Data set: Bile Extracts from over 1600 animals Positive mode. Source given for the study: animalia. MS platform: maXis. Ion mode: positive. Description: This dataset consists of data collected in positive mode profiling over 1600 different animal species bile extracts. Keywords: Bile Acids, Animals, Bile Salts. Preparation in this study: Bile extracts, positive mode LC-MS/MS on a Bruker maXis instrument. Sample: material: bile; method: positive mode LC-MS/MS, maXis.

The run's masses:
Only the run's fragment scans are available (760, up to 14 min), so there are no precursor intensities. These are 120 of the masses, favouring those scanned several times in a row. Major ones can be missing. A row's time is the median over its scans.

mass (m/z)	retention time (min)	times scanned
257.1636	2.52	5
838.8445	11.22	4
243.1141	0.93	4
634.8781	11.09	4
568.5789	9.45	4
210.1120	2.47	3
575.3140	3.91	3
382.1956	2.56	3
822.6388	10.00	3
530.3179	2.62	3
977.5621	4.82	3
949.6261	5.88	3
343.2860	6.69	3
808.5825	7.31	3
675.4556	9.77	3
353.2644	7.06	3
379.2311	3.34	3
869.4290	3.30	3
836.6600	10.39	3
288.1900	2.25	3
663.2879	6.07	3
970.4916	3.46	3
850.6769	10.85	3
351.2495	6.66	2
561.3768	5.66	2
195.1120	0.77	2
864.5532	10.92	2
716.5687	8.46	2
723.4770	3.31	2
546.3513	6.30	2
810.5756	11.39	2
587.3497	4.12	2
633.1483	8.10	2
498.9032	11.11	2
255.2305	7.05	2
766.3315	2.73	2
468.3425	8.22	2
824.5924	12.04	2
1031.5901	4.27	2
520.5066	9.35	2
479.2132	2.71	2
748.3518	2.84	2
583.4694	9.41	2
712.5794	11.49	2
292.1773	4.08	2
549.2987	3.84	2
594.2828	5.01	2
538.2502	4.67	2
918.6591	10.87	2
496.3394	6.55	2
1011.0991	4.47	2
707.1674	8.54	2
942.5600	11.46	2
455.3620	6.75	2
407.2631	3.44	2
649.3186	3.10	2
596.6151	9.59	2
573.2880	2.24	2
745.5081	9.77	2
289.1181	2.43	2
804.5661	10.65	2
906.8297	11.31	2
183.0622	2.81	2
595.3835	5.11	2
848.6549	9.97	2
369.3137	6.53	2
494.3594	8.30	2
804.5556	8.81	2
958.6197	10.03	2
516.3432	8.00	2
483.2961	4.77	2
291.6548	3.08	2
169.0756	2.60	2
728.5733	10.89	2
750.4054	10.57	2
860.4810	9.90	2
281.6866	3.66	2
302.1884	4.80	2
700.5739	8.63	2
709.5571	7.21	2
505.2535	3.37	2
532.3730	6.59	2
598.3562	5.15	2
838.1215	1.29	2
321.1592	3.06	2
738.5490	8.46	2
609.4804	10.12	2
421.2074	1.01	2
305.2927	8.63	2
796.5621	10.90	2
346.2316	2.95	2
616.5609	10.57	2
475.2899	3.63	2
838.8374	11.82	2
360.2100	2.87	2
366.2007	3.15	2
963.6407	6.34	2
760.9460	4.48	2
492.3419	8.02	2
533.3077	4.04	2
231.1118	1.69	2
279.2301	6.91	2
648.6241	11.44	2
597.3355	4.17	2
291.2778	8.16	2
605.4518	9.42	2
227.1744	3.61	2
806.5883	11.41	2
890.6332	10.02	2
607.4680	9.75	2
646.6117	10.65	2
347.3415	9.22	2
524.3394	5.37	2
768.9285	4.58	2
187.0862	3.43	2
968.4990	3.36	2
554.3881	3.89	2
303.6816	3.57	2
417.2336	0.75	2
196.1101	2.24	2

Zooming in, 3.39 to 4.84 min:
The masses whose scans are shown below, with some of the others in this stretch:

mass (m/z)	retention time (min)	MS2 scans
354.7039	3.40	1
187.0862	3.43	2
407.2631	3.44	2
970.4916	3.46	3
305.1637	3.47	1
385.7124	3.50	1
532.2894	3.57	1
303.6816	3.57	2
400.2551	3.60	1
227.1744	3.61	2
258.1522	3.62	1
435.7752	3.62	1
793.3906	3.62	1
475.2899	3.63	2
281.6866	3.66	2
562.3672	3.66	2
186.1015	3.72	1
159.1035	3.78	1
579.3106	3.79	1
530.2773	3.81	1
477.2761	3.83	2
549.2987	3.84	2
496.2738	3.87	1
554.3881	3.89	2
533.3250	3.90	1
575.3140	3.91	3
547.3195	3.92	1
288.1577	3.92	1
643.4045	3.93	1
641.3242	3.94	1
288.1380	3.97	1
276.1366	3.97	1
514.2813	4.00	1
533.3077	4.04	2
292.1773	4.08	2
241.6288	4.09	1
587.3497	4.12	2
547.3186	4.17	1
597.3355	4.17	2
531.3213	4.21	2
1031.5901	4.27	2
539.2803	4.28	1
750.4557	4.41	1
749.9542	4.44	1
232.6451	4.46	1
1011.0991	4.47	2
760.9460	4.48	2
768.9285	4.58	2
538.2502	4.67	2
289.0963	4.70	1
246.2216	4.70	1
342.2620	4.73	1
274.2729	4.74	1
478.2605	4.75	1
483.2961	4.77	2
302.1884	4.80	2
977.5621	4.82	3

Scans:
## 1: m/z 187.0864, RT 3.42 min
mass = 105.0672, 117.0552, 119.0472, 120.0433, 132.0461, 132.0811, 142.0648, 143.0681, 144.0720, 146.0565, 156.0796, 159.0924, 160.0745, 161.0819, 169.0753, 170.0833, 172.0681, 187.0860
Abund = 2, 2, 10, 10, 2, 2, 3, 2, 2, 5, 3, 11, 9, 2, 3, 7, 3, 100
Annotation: The ion is C11H11N2O+.
Peaks: m/z 119.0472 C8H7O+ (loss of C3H4N2) | m/z 120.0433 C7H6NO+ (loss of C4H5N) | m/z 132.0811 C9H10N+ (loss of C2HNO) | m/z 142.0648 C10H8N+ (loss of CH3NO) | m/z 159.0924 C10H11N2+ (loss of CO) | m/z 160.0745 C10H10NO+ (loss of HCN) | m/z 169.0753 C11H9N2+ (loss of H2O) | m/z 187.0860 C11H11N2O+ (precursor)

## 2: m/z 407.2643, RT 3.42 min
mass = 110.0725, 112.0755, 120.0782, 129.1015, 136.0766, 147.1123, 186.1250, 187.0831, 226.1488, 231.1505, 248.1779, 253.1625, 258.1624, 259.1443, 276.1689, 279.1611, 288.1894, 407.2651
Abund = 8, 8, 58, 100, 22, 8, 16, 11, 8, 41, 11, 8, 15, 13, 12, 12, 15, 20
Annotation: Best ion formula, uncertain: C21H35N4O4+. This ion alone may not settle the call.
Peaks: m/z 112.0755 C6H10NO+ | m/z 129.1015 C6H13N2O+ | m/z 136.0766 C8H10NO+ | m/z 147.1123 C6H15N2O2+ | m/z 253.1625 C12H21N4O2+ | m/z 259.1443 C15H19N2O2+ | m/z 276.1689 C15H22N3O2+ | m/z 288.1894 C13H26N3O4+ | m/z 407.2651 C21H35N4O4+ (precursor)

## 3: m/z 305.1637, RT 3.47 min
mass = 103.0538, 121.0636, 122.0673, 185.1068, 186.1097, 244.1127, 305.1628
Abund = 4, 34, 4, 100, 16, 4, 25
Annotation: Best formula C20H20N2O as [M+H]+; not identified further.
Peaks: m/z 121.0636 C8H9O+ | m/z 185.1068 C12H13N2+ | m/z 305.1628 C20H21N2O+ (precursor)

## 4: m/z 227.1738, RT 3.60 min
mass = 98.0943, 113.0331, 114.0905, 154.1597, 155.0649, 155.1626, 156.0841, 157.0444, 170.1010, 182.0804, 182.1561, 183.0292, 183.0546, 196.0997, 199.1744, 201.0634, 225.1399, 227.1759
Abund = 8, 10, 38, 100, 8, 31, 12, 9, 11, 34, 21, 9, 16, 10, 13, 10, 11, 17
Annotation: The ion is C12H23N2O2+. A better scan would help confirm this.

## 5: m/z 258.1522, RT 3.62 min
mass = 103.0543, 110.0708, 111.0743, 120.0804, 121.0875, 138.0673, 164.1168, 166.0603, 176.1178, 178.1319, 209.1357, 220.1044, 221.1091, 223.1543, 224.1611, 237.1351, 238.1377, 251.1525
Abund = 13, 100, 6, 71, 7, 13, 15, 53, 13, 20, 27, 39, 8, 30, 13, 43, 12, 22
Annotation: Formula: undetermined. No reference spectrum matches.

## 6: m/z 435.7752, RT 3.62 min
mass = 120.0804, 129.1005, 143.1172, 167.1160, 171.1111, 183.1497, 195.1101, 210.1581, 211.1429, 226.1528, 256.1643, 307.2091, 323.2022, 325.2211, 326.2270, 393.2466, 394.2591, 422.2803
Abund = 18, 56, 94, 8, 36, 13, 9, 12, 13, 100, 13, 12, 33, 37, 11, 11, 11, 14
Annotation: By mass alone: 120.0804 C8H10N+. Possible markers: 120.0804 (phenylalanine immonium). Formula: undetermined. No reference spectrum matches.

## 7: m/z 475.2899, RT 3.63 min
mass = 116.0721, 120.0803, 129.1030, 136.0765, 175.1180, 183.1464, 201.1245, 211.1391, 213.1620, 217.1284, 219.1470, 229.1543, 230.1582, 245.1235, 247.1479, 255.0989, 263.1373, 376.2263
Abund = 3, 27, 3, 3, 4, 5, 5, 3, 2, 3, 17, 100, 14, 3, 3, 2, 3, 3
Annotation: Likely formula C25H38N4O5 ([M+H]+, ion C25H39N4O5+).
Candidates for C25H38N4O5 [M+H]+, with the chance of each: CCC(C)C(NC(=O)C1CCCN1C(=O)C(Cc1ccccc1)NC(=O)C(N)C(C)C)C(=O)O (in silico) 0.12 | CC(C)CC(NC(=O)C1CCCN1C(=O)C(Cc1ccccc1)NC(=O)C(N)C(C)C)C(=O)O (in silico) 0.05 | not listed 0.83
Peaks: m/z 120.0803 C8H10N+ | m/z 219.1470 C13H19N2O+ | m/z 229.1543 C11H21N2O3+

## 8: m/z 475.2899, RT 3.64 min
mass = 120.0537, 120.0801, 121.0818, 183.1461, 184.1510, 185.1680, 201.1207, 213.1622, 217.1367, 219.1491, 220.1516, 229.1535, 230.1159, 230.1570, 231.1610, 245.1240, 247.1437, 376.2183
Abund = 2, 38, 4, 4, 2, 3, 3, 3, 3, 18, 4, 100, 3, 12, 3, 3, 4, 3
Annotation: The ion is C25H39N4O5+.
Peaks: m/z 120.0801 C8H10N+ | m/z 219.1491 C13H19N2O+ | m/z 229.1535 C11H21N2O3+

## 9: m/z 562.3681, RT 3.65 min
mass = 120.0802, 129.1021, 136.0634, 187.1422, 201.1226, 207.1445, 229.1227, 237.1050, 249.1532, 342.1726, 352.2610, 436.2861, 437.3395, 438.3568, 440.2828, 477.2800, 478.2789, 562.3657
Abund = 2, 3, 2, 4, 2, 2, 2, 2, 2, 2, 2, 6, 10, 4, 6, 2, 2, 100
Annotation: By mass alone: 120.0802 C8H10N+. Possible markers: 120.0802 (phenylalanine immonium). Formula: undetermined. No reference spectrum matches.

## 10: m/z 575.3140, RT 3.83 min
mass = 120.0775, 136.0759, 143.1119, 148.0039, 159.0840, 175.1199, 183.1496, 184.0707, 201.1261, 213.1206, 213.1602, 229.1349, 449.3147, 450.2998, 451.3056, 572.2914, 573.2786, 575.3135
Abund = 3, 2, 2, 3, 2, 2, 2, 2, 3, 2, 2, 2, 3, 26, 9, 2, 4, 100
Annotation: Best ion formula, uncertain: C28H48KN4O6+. This ion alone may not settle the call.
Peaks: m/z 136.0759 C8H10NO+ | m/z 183.1496 C10H19N2O+ | m/z 184.0707 C7H10N3O3+ | m/z 201.1261 C14H17O+ | m/z 213.1206 C10H17N2O3+ | m/z 213.1602 C11H21N2O2+ | m/z 229.1349 C14H22K+ | m/z 575.3135 C28H48KN4O6+ (precursor)

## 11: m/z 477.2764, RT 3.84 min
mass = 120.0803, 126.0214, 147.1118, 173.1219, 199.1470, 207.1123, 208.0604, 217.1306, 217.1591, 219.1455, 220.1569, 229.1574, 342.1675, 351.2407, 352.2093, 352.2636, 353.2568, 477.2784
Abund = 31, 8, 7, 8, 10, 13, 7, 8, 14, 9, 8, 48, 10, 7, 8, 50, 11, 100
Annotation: By mass alone: 120.0803 C8H10N+. Possible markers: 120.0803 (phenylalanine immonium). Formula candidates: C26H41N2O4S+ 0.12. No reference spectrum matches.

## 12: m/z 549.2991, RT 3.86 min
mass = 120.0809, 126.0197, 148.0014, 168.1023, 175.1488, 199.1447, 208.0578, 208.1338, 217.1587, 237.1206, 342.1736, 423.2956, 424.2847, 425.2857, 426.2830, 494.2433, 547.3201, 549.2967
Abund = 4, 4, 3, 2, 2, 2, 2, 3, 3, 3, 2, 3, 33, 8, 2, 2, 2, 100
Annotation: By mass alone: 120.0809 C8H10N+. Formula candidates: C29H45N2O6S+ 0.14. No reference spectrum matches.

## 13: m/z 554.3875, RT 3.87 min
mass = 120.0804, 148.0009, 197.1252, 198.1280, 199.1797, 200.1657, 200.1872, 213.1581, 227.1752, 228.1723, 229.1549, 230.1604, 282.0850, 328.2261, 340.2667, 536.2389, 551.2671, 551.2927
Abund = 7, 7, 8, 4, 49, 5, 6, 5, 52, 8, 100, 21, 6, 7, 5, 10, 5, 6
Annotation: Likely formula C28H51N5O6 ([M+H]+, ion C28H52N5O6+).
Peaks: m/z 120.0804 C8H10N+ | m/z 197.1252 C5H17N4O4+ | m/z 198.1280 C14H16N+ | m/z 199.1797 C11H23N2O+ | m/z 213.1581 C11H21N2O2+ | m/z 227.1752 C12H23N2O2+ | m/z 228.1723 C16H22N+ | m/z 229.1549 C11H21N2O3+ | m/z 282.0850 C15H12N3O3+ | m/z 340.2667 C17H34N5O2+

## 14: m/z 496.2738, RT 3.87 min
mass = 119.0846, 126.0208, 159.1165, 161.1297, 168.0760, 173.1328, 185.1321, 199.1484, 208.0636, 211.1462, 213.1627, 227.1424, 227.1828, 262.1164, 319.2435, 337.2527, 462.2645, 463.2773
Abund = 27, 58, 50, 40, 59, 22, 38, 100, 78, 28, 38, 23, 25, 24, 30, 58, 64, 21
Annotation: Level 3: related to the [M+H-2H2O]+ ion of (((3a,7a,14a)-3,7,14-trihydroxy-24-oxocholan-24-yl)amino)ethanesulfonic acid, CC(CCC(=O)NCCS(=O)(=O)O)C1CCC2(O)C3C(O)CC4CC(O)CCC4(C)C3CCC12C, with +O (+15.9949 Da). Ion formula C26H42NO6S+. The formula is firmer than the structure.
Peaks: m/z 119.0846 C9H11+ | m/z 126.0208 C2H8NO3S+ | m/z 159.1165 C12H15+ | m/z 173.1328 C13H17+ | m/z 185.1321 C14H17+ | m/z 199.1484 C15H19+ | m/z 208.0636 C7H14NO4S+ | m/z 211.1462 C16H19+ | m/z 213.1627 C16H21+ | m/z 227.1424 C16H19O+ | m/z 227.1828 C14H27S+

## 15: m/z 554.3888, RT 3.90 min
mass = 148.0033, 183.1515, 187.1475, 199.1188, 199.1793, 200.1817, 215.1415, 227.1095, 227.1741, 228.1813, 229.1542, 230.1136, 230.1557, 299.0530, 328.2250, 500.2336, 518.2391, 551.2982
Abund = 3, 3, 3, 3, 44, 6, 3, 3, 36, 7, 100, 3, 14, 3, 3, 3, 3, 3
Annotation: Likely formula C28H51N5O6 ([M+H]+, ion C28H52N5O6+). Likely class: Polypeptides.
Peaks: m/z 199.1793 C11H23N2O+ | m/z 227.1741 C12H23N2O2+ | m/z 228.1813 C10H22N5O+ | m/z 229.1542 C11H21N2O3+

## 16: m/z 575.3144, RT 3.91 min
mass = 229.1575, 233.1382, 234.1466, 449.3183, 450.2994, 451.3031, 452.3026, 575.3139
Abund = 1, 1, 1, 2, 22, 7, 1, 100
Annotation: Best ion formula, uncertain: C28H48KN4O6+. This ion alone may not settle the call.
Peaks: m/z 229.1575 C16H21O+ | m/z 234.1466 C14H20NO2+ | m/z 575.3139 C28H48KN4O6+ (precursor)

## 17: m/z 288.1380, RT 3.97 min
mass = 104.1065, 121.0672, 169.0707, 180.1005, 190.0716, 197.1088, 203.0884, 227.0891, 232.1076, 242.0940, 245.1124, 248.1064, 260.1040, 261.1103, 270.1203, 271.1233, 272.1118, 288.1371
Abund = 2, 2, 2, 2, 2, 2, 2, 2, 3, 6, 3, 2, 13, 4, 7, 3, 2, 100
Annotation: Mass differences fit C2H6O to 242.0940. By mass alone: 104.1065 C5H14NO+. Possible markers: 104.1065 (choline). Formula: undetermined. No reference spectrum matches.

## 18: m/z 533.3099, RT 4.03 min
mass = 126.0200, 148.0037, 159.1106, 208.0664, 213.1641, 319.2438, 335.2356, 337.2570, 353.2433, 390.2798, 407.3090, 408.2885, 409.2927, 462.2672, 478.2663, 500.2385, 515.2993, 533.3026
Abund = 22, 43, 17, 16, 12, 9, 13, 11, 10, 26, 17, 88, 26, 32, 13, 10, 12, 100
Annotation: Mass differences fit H2O to 515.2993, C6H12O6 to 353.2433. Formula: undetermined. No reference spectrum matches.

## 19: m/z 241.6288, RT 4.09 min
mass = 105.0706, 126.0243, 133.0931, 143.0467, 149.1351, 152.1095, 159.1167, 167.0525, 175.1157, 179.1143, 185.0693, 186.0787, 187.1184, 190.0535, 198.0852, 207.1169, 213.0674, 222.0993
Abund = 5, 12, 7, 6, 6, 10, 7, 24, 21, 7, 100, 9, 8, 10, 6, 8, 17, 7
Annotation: Formula: undetermined. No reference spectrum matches.

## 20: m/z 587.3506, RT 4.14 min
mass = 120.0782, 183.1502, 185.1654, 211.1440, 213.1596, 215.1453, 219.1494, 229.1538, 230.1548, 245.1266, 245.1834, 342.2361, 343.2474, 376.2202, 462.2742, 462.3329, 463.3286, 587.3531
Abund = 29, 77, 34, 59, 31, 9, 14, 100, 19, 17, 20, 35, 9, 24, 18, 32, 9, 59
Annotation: Formula: undetermined. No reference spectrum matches.

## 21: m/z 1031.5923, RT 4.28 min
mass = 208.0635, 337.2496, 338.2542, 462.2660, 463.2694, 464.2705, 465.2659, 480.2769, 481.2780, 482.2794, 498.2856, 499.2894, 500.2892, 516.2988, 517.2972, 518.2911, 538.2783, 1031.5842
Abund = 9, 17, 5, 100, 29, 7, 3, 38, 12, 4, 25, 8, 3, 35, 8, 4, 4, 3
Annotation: The ion is C52H91N2O14S2+. Likely class: Steroids and steroid derivatives.
Peaks: m/z 208.0635 C7H14NO4S+ | m/z 1031.5842 C52H91N2O14S2+ (precursor)

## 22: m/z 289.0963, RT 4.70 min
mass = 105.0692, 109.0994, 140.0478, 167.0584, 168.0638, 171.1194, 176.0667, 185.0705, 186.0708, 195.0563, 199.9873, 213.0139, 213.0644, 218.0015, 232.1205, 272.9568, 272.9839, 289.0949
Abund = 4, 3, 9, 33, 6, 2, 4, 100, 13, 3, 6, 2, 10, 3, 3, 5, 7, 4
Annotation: Likely formula C18H12N2O2 ([M+H]+, ion C18H13N2O2+).
Candidates for C18H12N2O2 [M+H]+, with the chance of each: Eudistomin y1, O=C(c1ccc(O)cc1)c1nccc2c1[nH]c1ccccc12 0.53 | not listed 0.47
Peaks: m/z 140.0478 C10H6N+ | m/z 167.0584 C11H7N2+ | m/z 185.0705 C11H9N2O+ | m/z 213.0644 C12H9N2O2+ (loss of C6H4) | m/z 289.0949 C18H13N2O2+ (precursor)

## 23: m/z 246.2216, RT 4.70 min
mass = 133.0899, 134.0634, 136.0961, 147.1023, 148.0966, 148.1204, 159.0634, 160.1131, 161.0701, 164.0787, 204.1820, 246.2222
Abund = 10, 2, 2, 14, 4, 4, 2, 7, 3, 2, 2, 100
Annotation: Likely formula C17H27N ([M+H]+, ion C17H28N+).

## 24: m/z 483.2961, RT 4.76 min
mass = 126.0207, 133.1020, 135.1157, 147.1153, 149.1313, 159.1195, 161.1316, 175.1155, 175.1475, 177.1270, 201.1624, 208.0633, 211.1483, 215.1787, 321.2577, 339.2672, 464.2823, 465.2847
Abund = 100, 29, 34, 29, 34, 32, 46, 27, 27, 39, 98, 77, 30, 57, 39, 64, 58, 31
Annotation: Mass differences fit H2O to 465.2847. Formula candidates: C32H39N2O2+ 0.24. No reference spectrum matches.

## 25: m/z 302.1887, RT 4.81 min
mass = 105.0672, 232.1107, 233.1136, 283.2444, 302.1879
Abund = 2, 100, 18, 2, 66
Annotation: Likely formula C22H23N ([M+H]+, ion C22H24N+).
Peaks: m/z 232.1107 C17H14N+ (loss of C5H10) | m/z 302.1879 C22H24N+ (precursor)

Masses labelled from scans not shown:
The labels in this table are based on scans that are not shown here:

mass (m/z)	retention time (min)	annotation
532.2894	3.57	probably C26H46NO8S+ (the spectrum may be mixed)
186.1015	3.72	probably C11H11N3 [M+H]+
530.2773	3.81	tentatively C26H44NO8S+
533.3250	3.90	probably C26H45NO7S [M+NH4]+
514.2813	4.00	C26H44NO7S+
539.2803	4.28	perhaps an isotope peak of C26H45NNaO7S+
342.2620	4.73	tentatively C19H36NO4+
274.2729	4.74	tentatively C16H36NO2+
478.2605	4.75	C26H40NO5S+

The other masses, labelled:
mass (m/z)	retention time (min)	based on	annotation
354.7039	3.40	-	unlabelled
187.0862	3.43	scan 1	C11H11N2O+
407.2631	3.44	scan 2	tentatively C21H35N4O4+
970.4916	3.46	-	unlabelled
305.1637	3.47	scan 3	probably C20H20N2O [M+H]+
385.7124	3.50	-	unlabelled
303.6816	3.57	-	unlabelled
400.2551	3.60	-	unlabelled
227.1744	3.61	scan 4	probably C12H23N2O2+
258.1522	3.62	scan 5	unlabelled
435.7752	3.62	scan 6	unlabelled
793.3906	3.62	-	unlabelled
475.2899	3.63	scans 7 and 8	probably C25H38N4O5 [M+H]+
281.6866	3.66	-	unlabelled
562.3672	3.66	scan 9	unlabelled
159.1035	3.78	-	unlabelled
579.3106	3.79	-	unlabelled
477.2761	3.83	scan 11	unlabelled
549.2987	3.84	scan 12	unlabelled
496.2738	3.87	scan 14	C26H42NO6S+
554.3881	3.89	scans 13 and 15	probably C28H51N5O6 [M+H]+
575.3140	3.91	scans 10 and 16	tentatively C28H48KN4O6+
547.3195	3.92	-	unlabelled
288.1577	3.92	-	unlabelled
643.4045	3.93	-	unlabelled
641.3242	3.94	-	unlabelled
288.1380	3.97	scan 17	unlabelled
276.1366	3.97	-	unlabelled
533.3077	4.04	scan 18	unlabelled
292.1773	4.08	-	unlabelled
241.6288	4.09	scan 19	unlabelled
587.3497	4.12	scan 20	unlabelled
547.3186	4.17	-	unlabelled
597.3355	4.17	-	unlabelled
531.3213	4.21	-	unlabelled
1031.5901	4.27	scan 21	C52H91N2O14S2+
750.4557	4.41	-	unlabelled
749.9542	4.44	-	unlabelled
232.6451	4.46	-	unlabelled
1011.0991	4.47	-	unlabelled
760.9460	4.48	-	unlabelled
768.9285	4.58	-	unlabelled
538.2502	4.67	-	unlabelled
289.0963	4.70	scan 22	probably C18H12N2O2 [M+H]+
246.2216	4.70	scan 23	probably C17H27N [M+H]+
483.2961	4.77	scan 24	unlabelled
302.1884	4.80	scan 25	probably C22H23N [M+H]+
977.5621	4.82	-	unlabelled